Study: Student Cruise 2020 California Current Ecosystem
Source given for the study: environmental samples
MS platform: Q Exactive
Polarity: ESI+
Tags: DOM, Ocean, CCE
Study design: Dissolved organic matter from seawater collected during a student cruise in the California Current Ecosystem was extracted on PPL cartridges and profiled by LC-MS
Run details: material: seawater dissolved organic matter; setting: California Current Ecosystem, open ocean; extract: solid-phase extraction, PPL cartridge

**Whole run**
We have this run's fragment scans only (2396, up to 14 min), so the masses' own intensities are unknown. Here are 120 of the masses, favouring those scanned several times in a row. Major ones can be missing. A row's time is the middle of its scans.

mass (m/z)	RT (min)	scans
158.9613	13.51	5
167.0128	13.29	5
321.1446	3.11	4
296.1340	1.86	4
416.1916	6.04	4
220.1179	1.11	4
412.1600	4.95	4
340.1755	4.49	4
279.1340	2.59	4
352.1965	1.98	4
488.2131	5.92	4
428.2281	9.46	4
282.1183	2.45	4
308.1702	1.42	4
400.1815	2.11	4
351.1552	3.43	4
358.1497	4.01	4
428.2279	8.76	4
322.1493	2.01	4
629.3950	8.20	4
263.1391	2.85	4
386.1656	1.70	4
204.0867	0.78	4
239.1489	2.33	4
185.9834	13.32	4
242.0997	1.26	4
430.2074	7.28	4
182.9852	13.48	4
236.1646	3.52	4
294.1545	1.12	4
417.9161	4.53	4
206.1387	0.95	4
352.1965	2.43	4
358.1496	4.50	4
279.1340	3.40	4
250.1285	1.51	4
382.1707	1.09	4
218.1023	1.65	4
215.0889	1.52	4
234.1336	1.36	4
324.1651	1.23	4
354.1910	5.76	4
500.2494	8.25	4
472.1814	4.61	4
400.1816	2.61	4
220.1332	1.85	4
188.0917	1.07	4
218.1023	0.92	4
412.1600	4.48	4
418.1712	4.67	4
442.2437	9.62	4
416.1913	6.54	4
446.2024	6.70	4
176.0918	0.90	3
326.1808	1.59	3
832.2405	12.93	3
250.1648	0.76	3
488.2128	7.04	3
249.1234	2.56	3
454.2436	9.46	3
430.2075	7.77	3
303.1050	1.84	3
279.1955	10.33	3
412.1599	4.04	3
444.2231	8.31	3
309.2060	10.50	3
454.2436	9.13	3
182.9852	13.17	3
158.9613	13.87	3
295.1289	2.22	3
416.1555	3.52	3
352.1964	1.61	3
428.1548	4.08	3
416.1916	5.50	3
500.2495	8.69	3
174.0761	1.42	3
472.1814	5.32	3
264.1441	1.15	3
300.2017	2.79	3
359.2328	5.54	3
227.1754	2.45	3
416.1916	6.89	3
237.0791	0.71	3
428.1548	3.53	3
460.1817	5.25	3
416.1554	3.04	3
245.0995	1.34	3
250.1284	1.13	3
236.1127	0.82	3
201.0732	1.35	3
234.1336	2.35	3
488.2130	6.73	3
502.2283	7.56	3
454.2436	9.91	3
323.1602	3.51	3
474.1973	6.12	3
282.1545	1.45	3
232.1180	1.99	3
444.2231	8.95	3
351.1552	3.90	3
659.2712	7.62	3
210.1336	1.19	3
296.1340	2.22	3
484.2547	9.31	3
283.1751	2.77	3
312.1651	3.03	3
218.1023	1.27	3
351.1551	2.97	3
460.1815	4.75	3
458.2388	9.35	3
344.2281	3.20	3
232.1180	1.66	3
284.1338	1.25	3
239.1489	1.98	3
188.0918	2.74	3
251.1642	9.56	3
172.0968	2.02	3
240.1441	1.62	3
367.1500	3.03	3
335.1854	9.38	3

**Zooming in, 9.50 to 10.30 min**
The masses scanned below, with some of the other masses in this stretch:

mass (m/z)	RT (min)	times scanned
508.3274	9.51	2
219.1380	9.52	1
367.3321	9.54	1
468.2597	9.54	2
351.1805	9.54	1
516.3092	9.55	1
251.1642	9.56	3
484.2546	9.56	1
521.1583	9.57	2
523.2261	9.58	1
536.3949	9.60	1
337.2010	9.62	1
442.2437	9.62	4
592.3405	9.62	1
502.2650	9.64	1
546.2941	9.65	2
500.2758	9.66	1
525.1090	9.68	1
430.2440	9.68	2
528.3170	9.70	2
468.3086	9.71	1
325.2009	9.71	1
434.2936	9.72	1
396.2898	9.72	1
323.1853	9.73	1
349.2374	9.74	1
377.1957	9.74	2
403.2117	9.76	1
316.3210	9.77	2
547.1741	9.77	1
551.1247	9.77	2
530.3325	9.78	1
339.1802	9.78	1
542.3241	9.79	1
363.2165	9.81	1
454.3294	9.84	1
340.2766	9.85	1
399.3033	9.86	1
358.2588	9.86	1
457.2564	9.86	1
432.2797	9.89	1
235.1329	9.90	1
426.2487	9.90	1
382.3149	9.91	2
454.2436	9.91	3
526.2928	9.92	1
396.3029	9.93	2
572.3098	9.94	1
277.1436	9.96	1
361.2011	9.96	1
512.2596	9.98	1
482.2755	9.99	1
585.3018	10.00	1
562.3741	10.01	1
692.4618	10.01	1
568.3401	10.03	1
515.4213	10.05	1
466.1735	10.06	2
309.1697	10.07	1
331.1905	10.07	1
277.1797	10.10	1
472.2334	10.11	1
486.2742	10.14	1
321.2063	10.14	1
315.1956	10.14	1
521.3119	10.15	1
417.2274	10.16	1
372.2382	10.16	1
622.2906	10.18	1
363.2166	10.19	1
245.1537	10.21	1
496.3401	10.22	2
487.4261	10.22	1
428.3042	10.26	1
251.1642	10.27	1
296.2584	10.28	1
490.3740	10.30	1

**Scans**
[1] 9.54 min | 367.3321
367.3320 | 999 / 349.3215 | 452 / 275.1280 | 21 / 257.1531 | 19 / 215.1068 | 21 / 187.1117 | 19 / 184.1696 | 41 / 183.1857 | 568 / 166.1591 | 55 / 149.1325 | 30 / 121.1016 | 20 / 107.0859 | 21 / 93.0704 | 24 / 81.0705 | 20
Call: Composition C22H43N2O2+; not identified further.
Peaks: 367.3320: C22H43N2O2+ (precursor); 349.3215: C22H41N2O+ (H2O lost); 184.1696: C11H22NO+; 183.1857: C11H23N2+; 166.1591: C11H20N+; 149.1325: C11H17+; 93.0704: C7H9+

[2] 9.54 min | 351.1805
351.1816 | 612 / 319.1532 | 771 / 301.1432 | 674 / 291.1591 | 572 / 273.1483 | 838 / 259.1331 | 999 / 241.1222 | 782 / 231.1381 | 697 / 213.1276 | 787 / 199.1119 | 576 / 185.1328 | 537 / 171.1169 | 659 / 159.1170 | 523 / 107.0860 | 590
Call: Composition C19H27O6+; not identified further.
Peaks: 351.1816: C19H27O6+ (precursor); 291.1591: C17H23O4+ (C2H4O2 lost); 259.1331: C16H19O3+ (C3H8O3 lost); 241.1222: C16H17O2+; 231.1381: C15H19O2+; 213.1276: C15H17O+; 199.1119: C14H15O+; 185.1328: C14H17+; 171.1169: C13H15+; 159.1170: C12H15+; 107.0860: C8H11+

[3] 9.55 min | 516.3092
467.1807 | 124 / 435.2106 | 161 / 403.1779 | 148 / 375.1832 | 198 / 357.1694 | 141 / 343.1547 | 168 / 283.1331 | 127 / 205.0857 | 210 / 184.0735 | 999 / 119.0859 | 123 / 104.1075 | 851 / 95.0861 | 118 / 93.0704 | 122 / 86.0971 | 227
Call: Level 3: LPC 18:4 | C26H46NO7P | [M+H]+.
Peaks: 403.1779: C18H30NO7P+•; 343.1547: C16H26NO5P+•; 283.1331: C18H19O3+; 205.0857: C12H13O3+; 184.0735: C5H15NO4P+; 119.0859: C9H11+; 104.1075: C5H14NO+; 95.0861: C7H11+; 93.0704: C7H9+; 86.0971: C5H12N+

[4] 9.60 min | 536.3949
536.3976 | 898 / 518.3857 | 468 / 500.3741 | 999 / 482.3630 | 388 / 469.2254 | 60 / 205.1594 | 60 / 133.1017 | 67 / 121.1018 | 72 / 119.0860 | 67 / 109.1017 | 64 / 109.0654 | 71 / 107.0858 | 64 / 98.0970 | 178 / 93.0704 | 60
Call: C31H54NO6+; most likely C31H53NO6 as [M+H]+. No structure assigned.
Peaks: 536.3976: C31H54NO6+ (precursor); 518.3857: C31H52NO5+ (H2O lost); 500.3741: C31H50NO4+ (2 H2O lost); 482.3630: C28H50O6+•; 205.1594: C14H21O+; 133.1017: C10H13+; 121.1018: C9H13+; 119.0860: C9H11+; 109.1017: C8H13+; 109.0654: C7H9O+; 107.0858: C8H11+; 98.0970: C6H12N+; 93.0704: C7H9+

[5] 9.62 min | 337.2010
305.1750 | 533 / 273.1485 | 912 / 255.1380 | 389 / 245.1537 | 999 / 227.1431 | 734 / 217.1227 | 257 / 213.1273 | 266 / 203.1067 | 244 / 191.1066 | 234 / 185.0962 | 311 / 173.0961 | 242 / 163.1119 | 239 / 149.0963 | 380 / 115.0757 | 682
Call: Composition C19H29O5+; not identified further.
Peaks: 305.1750: C18H25O4+ (CH4O lost); 273.1485: C17H21O3+; 255.1380: C17H19O2+; 245.1537: C16H21O2+ (C3H8O3 lost); 227.1431: C16H19O+; 217.1227: C14H17O2+; 203.1067: C13H15O2+; 191.1066: C12H15O2+; 185.0962: C13H13O+; 173.0961: C12H13O+; 163.1119: C11H15O+; 149.0963: C10H13O+; 115.0757: C6H11O2+

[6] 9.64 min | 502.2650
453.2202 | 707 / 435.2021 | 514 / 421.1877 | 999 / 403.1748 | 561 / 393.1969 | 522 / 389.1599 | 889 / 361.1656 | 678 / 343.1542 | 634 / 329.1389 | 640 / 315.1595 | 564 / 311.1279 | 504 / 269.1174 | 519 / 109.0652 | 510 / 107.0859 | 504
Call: C24H40NO10+; most likely C24H36O10 as [M+NH4]+. No structure assigned.
Peaks: 435.2021: C23H31O8+; 421.1877: C22H29O8+; 389.1599: C21H25O7+; 269.1174: C17H17O3+; 109.0652: C7H9O+; 107.0859: C8H11+

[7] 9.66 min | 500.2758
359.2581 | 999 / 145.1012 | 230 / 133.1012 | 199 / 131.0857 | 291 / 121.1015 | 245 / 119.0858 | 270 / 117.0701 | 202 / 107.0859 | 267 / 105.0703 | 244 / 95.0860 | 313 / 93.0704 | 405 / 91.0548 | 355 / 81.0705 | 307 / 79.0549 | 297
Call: Fragments are those of a lysophosphatidylethanolamine. Mass fits LPE 20:5, C25H42NO7P, as [M+H]+.
Peaks: 145.1012: C11H13+; 133.1012: C10H13+; 131.0857: C10H11+; 121.1015: C9H13+; 119.0858: C9H11+; 117.0701: C9H9+; 107.0859: C8H11+; 105.0703: C8H9+; 95.0860: C7H11+; 93.0704: C7H9+; 91.0548: C7H7+; 81.0705: C6H9+; 79.0549: C6H7+

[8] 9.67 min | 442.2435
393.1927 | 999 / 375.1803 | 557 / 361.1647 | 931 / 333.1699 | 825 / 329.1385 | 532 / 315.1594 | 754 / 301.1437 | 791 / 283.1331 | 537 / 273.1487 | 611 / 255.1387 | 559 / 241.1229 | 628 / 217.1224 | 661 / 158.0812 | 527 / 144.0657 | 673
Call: Composition C22H36NO8+; not identified further.
Peaks: 393.1927: C21H29O7+; 361.1647: C20H25O6+; 333.1699: C19H25O5+; 329.1385: C19H21O5+; 315.1594: C19H23O4+; 241.1229: C16H17O2+; 217.1224: C14H17O2+; 158.0812: C7H12NO3+

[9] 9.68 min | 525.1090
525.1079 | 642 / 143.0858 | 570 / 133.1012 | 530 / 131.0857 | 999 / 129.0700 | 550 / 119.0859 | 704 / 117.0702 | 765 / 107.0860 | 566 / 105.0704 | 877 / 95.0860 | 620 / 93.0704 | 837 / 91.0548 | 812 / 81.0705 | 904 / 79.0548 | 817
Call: Formula only (level 4): C19H24O17, [M+H]+.
Peaks: 525.1079: C19H25O17+ (precursor); 143.0858: C11H11+; 133.1012: C10H13+; 131.0857: C10H11+; 129.0700: C10H9+; 119.0859: C9H11+; 117.0702: C9H9+; 107.0860: C8H11+; 105.0704: C8H9+; 95.0860: C7H11+; 93.0704: C7H9+; 91.0548: C7H7+; 81.0705: C6H9+; 79.0548: C6H7+

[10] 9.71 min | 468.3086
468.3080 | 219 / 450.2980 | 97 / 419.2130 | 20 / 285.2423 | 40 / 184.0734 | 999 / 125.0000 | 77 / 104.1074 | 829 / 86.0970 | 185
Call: Lipid: LPC 14:0 (C22H46NO7P, [M+H]+).
Peaks: 468.3080: C22H47NO7P+ (precursor); 450.2980: C22H45NO6P+ (H2O lost); 184.0734: C5H15NO4P+; 125.0000: C2H6O4P+; 104.1074: C5H14NO+; 86.0970: C5H12N+

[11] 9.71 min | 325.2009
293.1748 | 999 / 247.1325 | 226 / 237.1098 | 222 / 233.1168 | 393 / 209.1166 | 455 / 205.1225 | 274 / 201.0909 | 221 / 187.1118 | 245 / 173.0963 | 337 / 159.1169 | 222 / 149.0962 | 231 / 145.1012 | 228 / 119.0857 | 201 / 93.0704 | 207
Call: Composition C18H29O5+; not identified further. Another ion of the same compound would help confirm this.
Peaks: 293.1748: C17H25O4+ (CH4O lost); 205.1225: C13H17O2+; 173.0963: C12H13O+; 159.1169: C12H15+; 149.0962: C10H13O+; 145.1012: C11H13+; 119.0857: C9H11+; 93.0704: C7H9+

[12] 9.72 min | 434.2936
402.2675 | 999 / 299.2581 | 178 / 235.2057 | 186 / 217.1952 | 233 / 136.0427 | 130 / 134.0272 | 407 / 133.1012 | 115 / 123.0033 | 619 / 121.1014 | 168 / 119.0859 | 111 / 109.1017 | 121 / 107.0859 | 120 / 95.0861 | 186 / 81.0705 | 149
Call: C22H44NO5S+; most likely C22H43NO5S as [M+H]+. No structure assigned. Likely class: Carboxylic acids and derivatives.
Peaks: 402.2675: C21H40NO4S+ (CH4O lost); 299.2581: C18H35O3+; 235.2057: C16H27O+; 217.1952: C16H25+; 136.0427: C4H10NO2S+; 134.0272: C4H8NO2S+; 133.1012: C10H13+; 121.1014: C9H13+; 119.0859: C9H11+; 109.1017: C8H13+; 107.0859: C8H11+; 95.0861: C7H11+; 81.0705: C6H9+

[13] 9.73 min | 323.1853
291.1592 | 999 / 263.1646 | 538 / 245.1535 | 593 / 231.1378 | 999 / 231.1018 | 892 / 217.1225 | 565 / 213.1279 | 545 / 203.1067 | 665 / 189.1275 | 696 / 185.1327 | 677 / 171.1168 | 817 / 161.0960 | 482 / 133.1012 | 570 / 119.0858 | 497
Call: Composition C18H27O5+; not identified further.
Peaks: 291.1592: C17H23O4+ (CH4O lost); 263.1646: C16H23O3+ (C2H4O2 lost); 245.1535: C16H21O2+ (C2H6O3 lost); 231.1378: C15H19O2+ (C3H8O3 lost); 217.1225: C14H17O2+; 213.1279: C15H17O+; 203.1067: C13H15O2+; 189.1275: C13H17O+; 185.1327: C14H17+; 171.1168: C13H15+; 161.0960: C11H13O+; 133.1012: C10H13+; 119.0858: C9H11+

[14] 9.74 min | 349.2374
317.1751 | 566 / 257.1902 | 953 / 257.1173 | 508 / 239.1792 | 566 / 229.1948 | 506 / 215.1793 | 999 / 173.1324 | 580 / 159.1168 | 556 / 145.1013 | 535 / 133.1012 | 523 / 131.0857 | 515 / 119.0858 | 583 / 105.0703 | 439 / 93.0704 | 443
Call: Composition C21H33O4+; not identified further.
Peaks: 257.1902: C18H25O+ (C3H8O3 lost); 239.1792: C18H23+; 215.1793: C16H23+; 173.1324: C13H17+; 159.1168: C12H15+; 145.1013: C11H13+; 133.1012: C10H13+; 131.0857: C10H11+; 119.0858: C9H11+; 105.0703: C8H9+; 93.0704: C7H9+

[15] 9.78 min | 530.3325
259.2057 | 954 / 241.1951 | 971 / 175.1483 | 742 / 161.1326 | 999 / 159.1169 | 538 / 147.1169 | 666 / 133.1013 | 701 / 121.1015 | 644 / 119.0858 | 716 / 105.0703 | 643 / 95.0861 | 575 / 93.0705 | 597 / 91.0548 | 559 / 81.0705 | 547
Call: Composition C27H48NO9+; not identified further.
Peaks: 259.2057: C18H27O+; 241.1951: C18H25+; 175.1483: C13H19+; 161.1326: C12H17+; 159.1169: C12H15+; 147.1169: C11H15+; 133.1013: C10H13+; 121.1015: C9H13+; 119.0858: C9H11+; 105.0703: C8H9+; 95.0861: C7H11+; 93.0705: C7H9+; 91.0548: C7H7+; 81.0705: C6H9+

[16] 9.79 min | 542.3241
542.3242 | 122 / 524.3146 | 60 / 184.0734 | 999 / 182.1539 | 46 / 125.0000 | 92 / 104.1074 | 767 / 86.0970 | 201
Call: [M+H]+ of LPC 20:5, C28H48NO7P (rule-based lipid annotation).
Peaks: 542.3242: C28H49NO7P+ (precursor); 524.3146: C28H47NO6P+ (H2O lost); 184.0734: C5H15NO4P+; 182.1539: C11H20NO+; 125.0000: C2H6O4P+; 104.1074: C5H14NO+; 86.0970: C5H12N+

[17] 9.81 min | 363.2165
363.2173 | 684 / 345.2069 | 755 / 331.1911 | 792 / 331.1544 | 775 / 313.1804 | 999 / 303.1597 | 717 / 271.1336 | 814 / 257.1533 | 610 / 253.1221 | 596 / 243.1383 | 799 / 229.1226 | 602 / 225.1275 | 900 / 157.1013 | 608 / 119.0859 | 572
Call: Composition C21H31O5+; not identified further.
Peaks: 363.2173: C21H31O5+ (precursor); 345.2069: C21H29O4+ (H2O lost); 331.1911: C20H27O4+ (CH4O lost); 313.1804: C20H25O3+; 303.1597: C18H23O4+ (C3H8O lost); 243.1383: C16H19O2+; 229.1226: C15H17O2+; 157.1013: C12H13+; 119.0859: C9H11+

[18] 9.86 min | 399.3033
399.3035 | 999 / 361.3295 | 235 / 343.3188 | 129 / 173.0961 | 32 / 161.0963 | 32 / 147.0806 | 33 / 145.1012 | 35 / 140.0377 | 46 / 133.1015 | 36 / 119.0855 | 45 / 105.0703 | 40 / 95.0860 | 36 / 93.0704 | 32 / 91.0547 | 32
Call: Small ions: 161.0963 C11H13O+, 147.0806 C10H11O+, 145.1012 C11H13+, 133.1015 C10H13+, 119.0855 C9H11+, 105.0703 C8H9+, 95.0860 C7H11+, 93.0704 C7H9+, 91.0547 C7H7+.

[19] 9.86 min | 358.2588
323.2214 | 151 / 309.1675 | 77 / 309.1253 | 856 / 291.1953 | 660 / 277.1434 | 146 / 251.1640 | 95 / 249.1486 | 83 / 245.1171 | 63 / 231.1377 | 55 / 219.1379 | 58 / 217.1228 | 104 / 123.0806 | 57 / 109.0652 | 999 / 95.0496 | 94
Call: Tentative composition C19H36NO5+.

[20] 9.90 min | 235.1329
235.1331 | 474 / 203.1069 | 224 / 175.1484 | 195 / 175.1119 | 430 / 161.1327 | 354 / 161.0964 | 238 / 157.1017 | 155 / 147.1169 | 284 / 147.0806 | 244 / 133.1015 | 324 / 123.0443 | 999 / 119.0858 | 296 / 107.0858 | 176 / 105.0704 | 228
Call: Composition C14H19O3+; not identified further.
Peaks: 235.1331: C14H19O3+ (precursor); 203.1069: C13H15O2+ (CH4O lost); 175.1119: C12H15O+ (C2H4O2 lost); 161.1327: C12H17+ (C2H2O3 lost); 161.0964: C11H13O+ (C3H6O2 lost); 157.1017: C12H13+ (C2H6O3 lost); 147.1169: C11H15+ (C3H4O3 lost); 147.0806: C10H11O+ (C4H8O2 lost); 133.1015: C10H13+; 123.0443: C7H7O2+; 119.0858: C9H11+; 107.0858: C8H11+; 105.0704: C8H9+

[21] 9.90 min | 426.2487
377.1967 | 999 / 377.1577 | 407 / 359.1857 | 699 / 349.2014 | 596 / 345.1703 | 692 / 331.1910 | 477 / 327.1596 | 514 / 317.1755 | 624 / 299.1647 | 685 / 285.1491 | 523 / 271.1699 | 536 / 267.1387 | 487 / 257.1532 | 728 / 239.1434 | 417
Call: C22H36NO7+; most likely C22H32O7 as [M+NH4]+. No structure assigned.
Peaks: 377.1967: C21H29O6+; 359.1857: C21H27O5+; 349.2014: C20H29O5+ (C2H7NO2 lost); 345.1703: C20H25O5+; 331.1910: C20H27O4+; 327.1596: C20H23O4+; 317.1755: C19H25O4+; 299.1647: C19H23O3+

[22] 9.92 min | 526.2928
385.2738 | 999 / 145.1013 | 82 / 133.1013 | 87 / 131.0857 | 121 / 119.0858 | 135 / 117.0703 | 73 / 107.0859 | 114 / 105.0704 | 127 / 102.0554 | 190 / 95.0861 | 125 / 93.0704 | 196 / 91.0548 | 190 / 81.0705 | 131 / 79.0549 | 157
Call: Level 3: LPE 22:6 | C27H44NO7P | [M+H]+.
Peaks: 145.1013: C11H13+; 133.1013: C10H13+; 131.0857: C10H11+; 119.0858: C9H11+; 117.0703: C9H9+; 107.0859: C8H11+; 105.0704: C8H9+; 102.0554: C4H8NO2+; 95.0861: C7H11+; 93.0704: C7H9+; 91.0548: C7H7+; 81.0705: C6H9+; 79.0549: C6H7+

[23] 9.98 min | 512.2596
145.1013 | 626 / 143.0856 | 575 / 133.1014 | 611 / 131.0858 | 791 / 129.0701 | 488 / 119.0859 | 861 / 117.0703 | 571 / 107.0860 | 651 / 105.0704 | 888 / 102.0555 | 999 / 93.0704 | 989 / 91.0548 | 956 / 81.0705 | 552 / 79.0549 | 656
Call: Candidate ion formulas, none certain: C24H38N3O9+, score 0.13. Small ions: 145.1013 C11H13+, 143.0856 C11H11+, 133.1014 C10H13+, 131.0858 C10H11+, 129.0701 C10H9+, 119.0859 C9H11+, 117.0703 C9H9+, 107.0860 C8H11+, 105.0704 C8H9+, 102.0555 C4H8NO2+, 93.0704 C7H9+, 91.0548 C7H7+, 81.0705 C6H9+, 79.0549 C6H7+.

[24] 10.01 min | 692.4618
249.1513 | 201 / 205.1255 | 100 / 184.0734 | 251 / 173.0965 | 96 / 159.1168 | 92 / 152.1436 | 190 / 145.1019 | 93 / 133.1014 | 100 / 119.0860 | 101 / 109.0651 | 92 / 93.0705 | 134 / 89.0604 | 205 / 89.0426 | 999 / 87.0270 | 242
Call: Small ions: 152.1436 C10H18N+, 145.1019 C11H13+, 133.1014 C10H13+, 119.0860 C9H11+, 109.0651 C7H9O+, 93.0705 C7H9+, 89.0604 C4H9O2+.

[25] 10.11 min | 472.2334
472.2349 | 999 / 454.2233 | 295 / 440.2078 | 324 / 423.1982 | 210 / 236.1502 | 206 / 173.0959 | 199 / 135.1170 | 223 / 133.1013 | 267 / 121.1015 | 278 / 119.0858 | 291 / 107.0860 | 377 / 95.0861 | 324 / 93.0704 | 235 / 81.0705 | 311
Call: Tentative composition C26H34NO7+.
Peaks: 472.2349: C26H34NO7+ (precursor); 454.2233: C26H32NO6+ (H2O lost); 440.2078: C25H30NO6+ (CH4O lost); 236.1502: C10H22NO5+; 173.0959: C12H13O+; 135.1170: C10H15+; 133.1013: C10H13+; 121.1015: C9H13+; 119.0858: C9H11+; 107.0860: C8H11+; 95.0861: C7H11+; 93.0704: C7H9+; 81.0705: C6H9+

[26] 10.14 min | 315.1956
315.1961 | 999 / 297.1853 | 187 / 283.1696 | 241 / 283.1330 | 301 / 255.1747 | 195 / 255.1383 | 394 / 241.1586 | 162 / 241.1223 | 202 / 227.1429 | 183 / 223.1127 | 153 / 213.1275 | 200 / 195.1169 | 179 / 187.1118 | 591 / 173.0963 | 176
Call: Composition C20H27O3+; not identified further.
Peaks: 315.1961: C20H27O3+ (precursor); 297.1853: C20H25O2+ (H2O lost); 283.1696: C19H23O2+ (CH4O lost); 255.1747: C18H23O+ (C2H4O2 lost); 255.1383: C17H19O2+ (C3H8O lost); 241.1586: C17H21O+ (C3H6O2 lost); 241.1223: C16H17O2+ (C4H10O lost); 227.1429: C16H19O+ (C4H8O2 lost); 213.1275: C15H17O+; 195.1169: C15H15+; 187.1118: C13H15O+; 173.0963: C12H13O+

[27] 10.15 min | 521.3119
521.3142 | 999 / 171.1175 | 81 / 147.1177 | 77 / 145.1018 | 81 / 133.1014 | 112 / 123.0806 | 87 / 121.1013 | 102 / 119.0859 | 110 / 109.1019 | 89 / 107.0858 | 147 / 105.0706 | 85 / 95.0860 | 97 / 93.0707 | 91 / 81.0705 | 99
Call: Tentative composition C29H45O8+.
Peaks: 521.3142: C29H45O8+ (precursor); 171.1175: C13H15+; 147.1177: C11H15+; 145.1018: C11H13+; 133.1014: C10H13+; 123.0806: C8H11O+; 121.1013: C9H13+; 119.0859: C9H11+; 109.1019: C8H13+; 107.0858: C8H11+; 105.0706: C8H9+; 95.0860: C7H11+; 93.0707: C7H9+; 81.0705: C6H9+

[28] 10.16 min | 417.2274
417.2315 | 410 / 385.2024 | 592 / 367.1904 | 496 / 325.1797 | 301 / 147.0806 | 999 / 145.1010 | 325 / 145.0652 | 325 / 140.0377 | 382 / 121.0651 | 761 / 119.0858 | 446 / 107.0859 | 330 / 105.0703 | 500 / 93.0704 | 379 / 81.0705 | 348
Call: Composition C24H33O6+; not identified further.
Peaks: 417.2315: C24H33O6+ (precursor); 385.2024: C23H29O5+ (CH4O lost); 147.0806: C10H11O+; 145.1010: C11H13+; 145.0652: C10H9O+; 121.0651: C8H9O+; 119.0858: C9H11+; 107.0859: C8H11+; 105.0703: C8H9+; 93.0704: C7H9+; 81.0705: C6H9+

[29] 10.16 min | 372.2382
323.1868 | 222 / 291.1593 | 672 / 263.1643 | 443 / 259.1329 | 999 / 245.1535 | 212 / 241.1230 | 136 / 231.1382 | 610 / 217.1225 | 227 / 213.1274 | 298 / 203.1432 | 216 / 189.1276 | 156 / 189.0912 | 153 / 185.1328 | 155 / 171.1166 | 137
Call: C19H34NO6+; most likely C19H30O6 as [M+NH4]+. No structure assigned.
Peaks: 323.1868: C18H27O5+; 291.1593: C17H23O4+; 263.1643: C16H23O3+; 259.1329: C16H19O3+; 245.1535: C16H21O2+; 241.1230: C16H17O2+; 203.1432: C14H19O+; 189.1276: C13H17O+; 189.0912: C12H13O2+; 185.1328: C14H17+; 171.1166: C13H15+

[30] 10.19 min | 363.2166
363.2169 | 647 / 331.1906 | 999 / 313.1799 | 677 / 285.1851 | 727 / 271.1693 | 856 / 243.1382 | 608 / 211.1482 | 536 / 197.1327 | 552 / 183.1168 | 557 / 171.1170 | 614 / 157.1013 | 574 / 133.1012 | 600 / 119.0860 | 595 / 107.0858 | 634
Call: C21H31O5+; most likely C21H30O5 as [M+H]+. No structure assigned.
Peaks: 363.2169: C21H31O5+ (precursor); 331.1906: C20H27O4+ (CH4O lost); 313.1799: C20H25O3+; 285.1851: C19H25O2+ (C2H6O3 lost); 271.1693: C18H23O2+ (C3H8O3 lost); 243.1382: C16H19O2+; 211.1482: C16H19+; 197.1327: C15H17+; 183.1168: C14H15+; 171.1170: C13H15+; 157.1013: C12H13+; 133.1012: C10H13+; 119.0860: C9H11+; 107.0858: C8H11+

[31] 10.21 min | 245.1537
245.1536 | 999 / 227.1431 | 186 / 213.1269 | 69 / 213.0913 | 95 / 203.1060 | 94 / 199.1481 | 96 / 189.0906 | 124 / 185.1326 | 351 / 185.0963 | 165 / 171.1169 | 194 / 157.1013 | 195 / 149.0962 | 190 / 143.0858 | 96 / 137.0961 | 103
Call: Composition C16H21O2+; not identified further.
Peaks: 245.1536: C16H21O2+ (precursor); 227.1431: C16H19O+ (H2O lost); 199.1481: C15H19+ (CH2O2 lost); 185.1326: C14H17+ (C2H4O2 lost); 185.0963: C13H13O+ (C3H8O lost); 171.1169: C13H15+ (C3H6O2 lost); 157.1013: C12H13+ (C4H8O2 lost); 149.0962: C10H13O+ (C6H8O lost); 143.0858: C11H11+; 137.0961: C9H13O+

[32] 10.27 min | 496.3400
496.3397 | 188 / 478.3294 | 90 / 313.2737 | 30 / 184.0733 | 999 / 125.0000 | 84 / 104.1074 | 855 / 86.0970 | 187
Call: [M+H]+ of LPC 16:0, C24H50NO7P (rule-based lipid annotation).
Peaks: 496.3397: C24H51NO7P+ (precursor); 478.3294: C24H49NO6P+ (H2O lost); 184.0733: C5H15NO4P+; 125.0000: C2H6O4P+; 104.1074: C5H14NO+; 86.0970: C5H12N+

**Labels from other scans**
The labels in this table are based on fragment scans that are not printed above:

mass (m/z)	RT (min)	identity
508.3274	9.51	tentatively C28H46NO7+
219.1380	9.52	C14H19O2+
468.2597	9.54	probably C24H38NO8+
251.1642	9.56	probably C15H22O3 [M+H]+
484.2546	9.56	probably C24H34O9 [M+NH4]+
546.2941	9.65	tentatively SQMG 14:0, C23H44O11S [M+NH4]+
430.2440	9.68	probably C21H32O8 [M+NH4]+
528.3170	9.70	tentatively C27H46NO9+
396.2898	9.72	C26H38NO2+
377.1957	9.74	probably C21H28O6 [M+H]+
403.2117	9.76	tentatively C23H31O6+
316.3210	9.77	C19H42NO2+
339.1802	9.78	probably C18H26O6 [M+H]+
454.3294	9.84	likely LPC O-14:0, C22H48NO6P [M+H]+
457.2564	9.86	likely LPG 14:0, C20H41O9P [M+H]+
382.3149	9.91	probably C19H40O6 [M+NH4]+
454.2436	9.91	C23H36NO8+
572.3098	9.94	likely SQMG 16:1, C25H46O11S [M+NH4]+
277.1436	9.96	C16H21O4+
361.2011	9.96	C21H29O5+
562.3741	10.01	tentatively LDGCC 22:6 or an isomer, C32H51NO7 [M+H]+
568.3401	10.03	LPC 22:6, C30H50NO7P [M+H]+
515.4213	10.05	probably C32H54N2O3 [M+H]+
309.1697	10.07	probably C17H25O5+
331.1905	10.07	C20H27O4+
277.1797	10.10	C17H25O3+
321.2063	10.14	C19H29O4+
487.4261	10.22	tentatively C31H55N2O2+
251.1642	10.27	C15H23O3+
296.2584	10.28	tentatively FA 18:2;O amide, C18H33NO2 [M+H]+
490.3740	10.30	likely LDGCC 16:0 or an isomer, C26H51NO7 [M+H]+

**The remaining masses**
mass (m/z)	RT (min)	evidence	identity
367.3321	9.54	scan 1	C22H43N2O2+
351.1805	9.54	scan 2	C19H27O6+
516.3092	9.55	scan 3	LPC 18:4, C26H46NO7P [M+H]+
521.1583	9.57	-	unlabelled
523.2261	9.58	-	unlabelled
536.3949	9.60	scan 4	probably C31H53NO6 [M+H]+
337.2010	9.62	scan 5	C19H29O5+
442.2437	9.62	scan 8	C22H36NO8+
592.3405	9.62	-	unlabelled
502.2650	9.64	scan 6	probably C24H36O10 [M+NH4]+
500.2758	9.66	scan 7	LPE 20:5, C25H42NO7P [M+H]+
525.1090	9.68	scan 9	probably C19H24O17 [M+H]+
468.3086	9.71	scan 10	LPC 14:0, C22H46NO7P [M+H]+
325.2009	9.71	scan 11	probably C18H29O5+
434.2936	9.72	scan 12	probably C22H43NO5S [M+H]+
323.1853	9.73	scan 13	C18H27O5+
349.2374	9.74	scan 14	C21H33O4+
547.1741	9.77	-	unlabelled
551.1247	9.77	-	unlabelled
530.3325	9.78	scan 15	C27H48NO9+
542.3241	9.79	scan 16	LPC 20:5, C28H48NO7P [M+H]+
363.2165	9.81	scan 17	C21H31O5+
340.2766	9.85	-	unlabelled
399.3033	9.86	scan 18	unlabelled
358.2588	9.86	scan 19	tentatively C19H36NO5+
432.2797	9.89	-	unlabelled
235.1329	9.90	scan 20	C14H19O3+
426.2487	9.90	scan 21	probably C22H32O7 [M+NH4]+
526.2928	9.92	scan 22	LPE 22:6, C27H44NO7P [M+H]+
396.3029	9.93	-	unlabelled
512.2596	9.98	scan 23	unlabelled
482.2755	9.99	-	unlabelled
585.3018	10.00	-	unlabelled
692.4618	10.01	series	probably an ethoxylated polymer, in a series 44.026 Da apart in neutral mass
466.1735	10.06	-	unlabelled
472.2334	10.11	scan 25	tentatively C26H34NO7+
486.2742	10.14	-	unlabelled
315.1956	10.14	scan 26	C20H27O3+
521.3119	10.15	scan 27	tentatively C29H45O8+
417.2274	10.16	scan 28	C24H33O6+
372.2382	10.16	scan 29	probably C19H30O6 [M+NH4]+
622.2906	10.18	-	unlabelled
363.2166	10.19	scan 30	probably C21H30O5 [M+H]+
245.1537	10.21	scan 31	C16H21O2+
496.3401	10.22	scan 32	LPC 16:0, C24H50NO7P [M+H]+
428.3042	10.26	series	probably an ethoxylated polymer, in a series 44.026 Da apart in neutral mass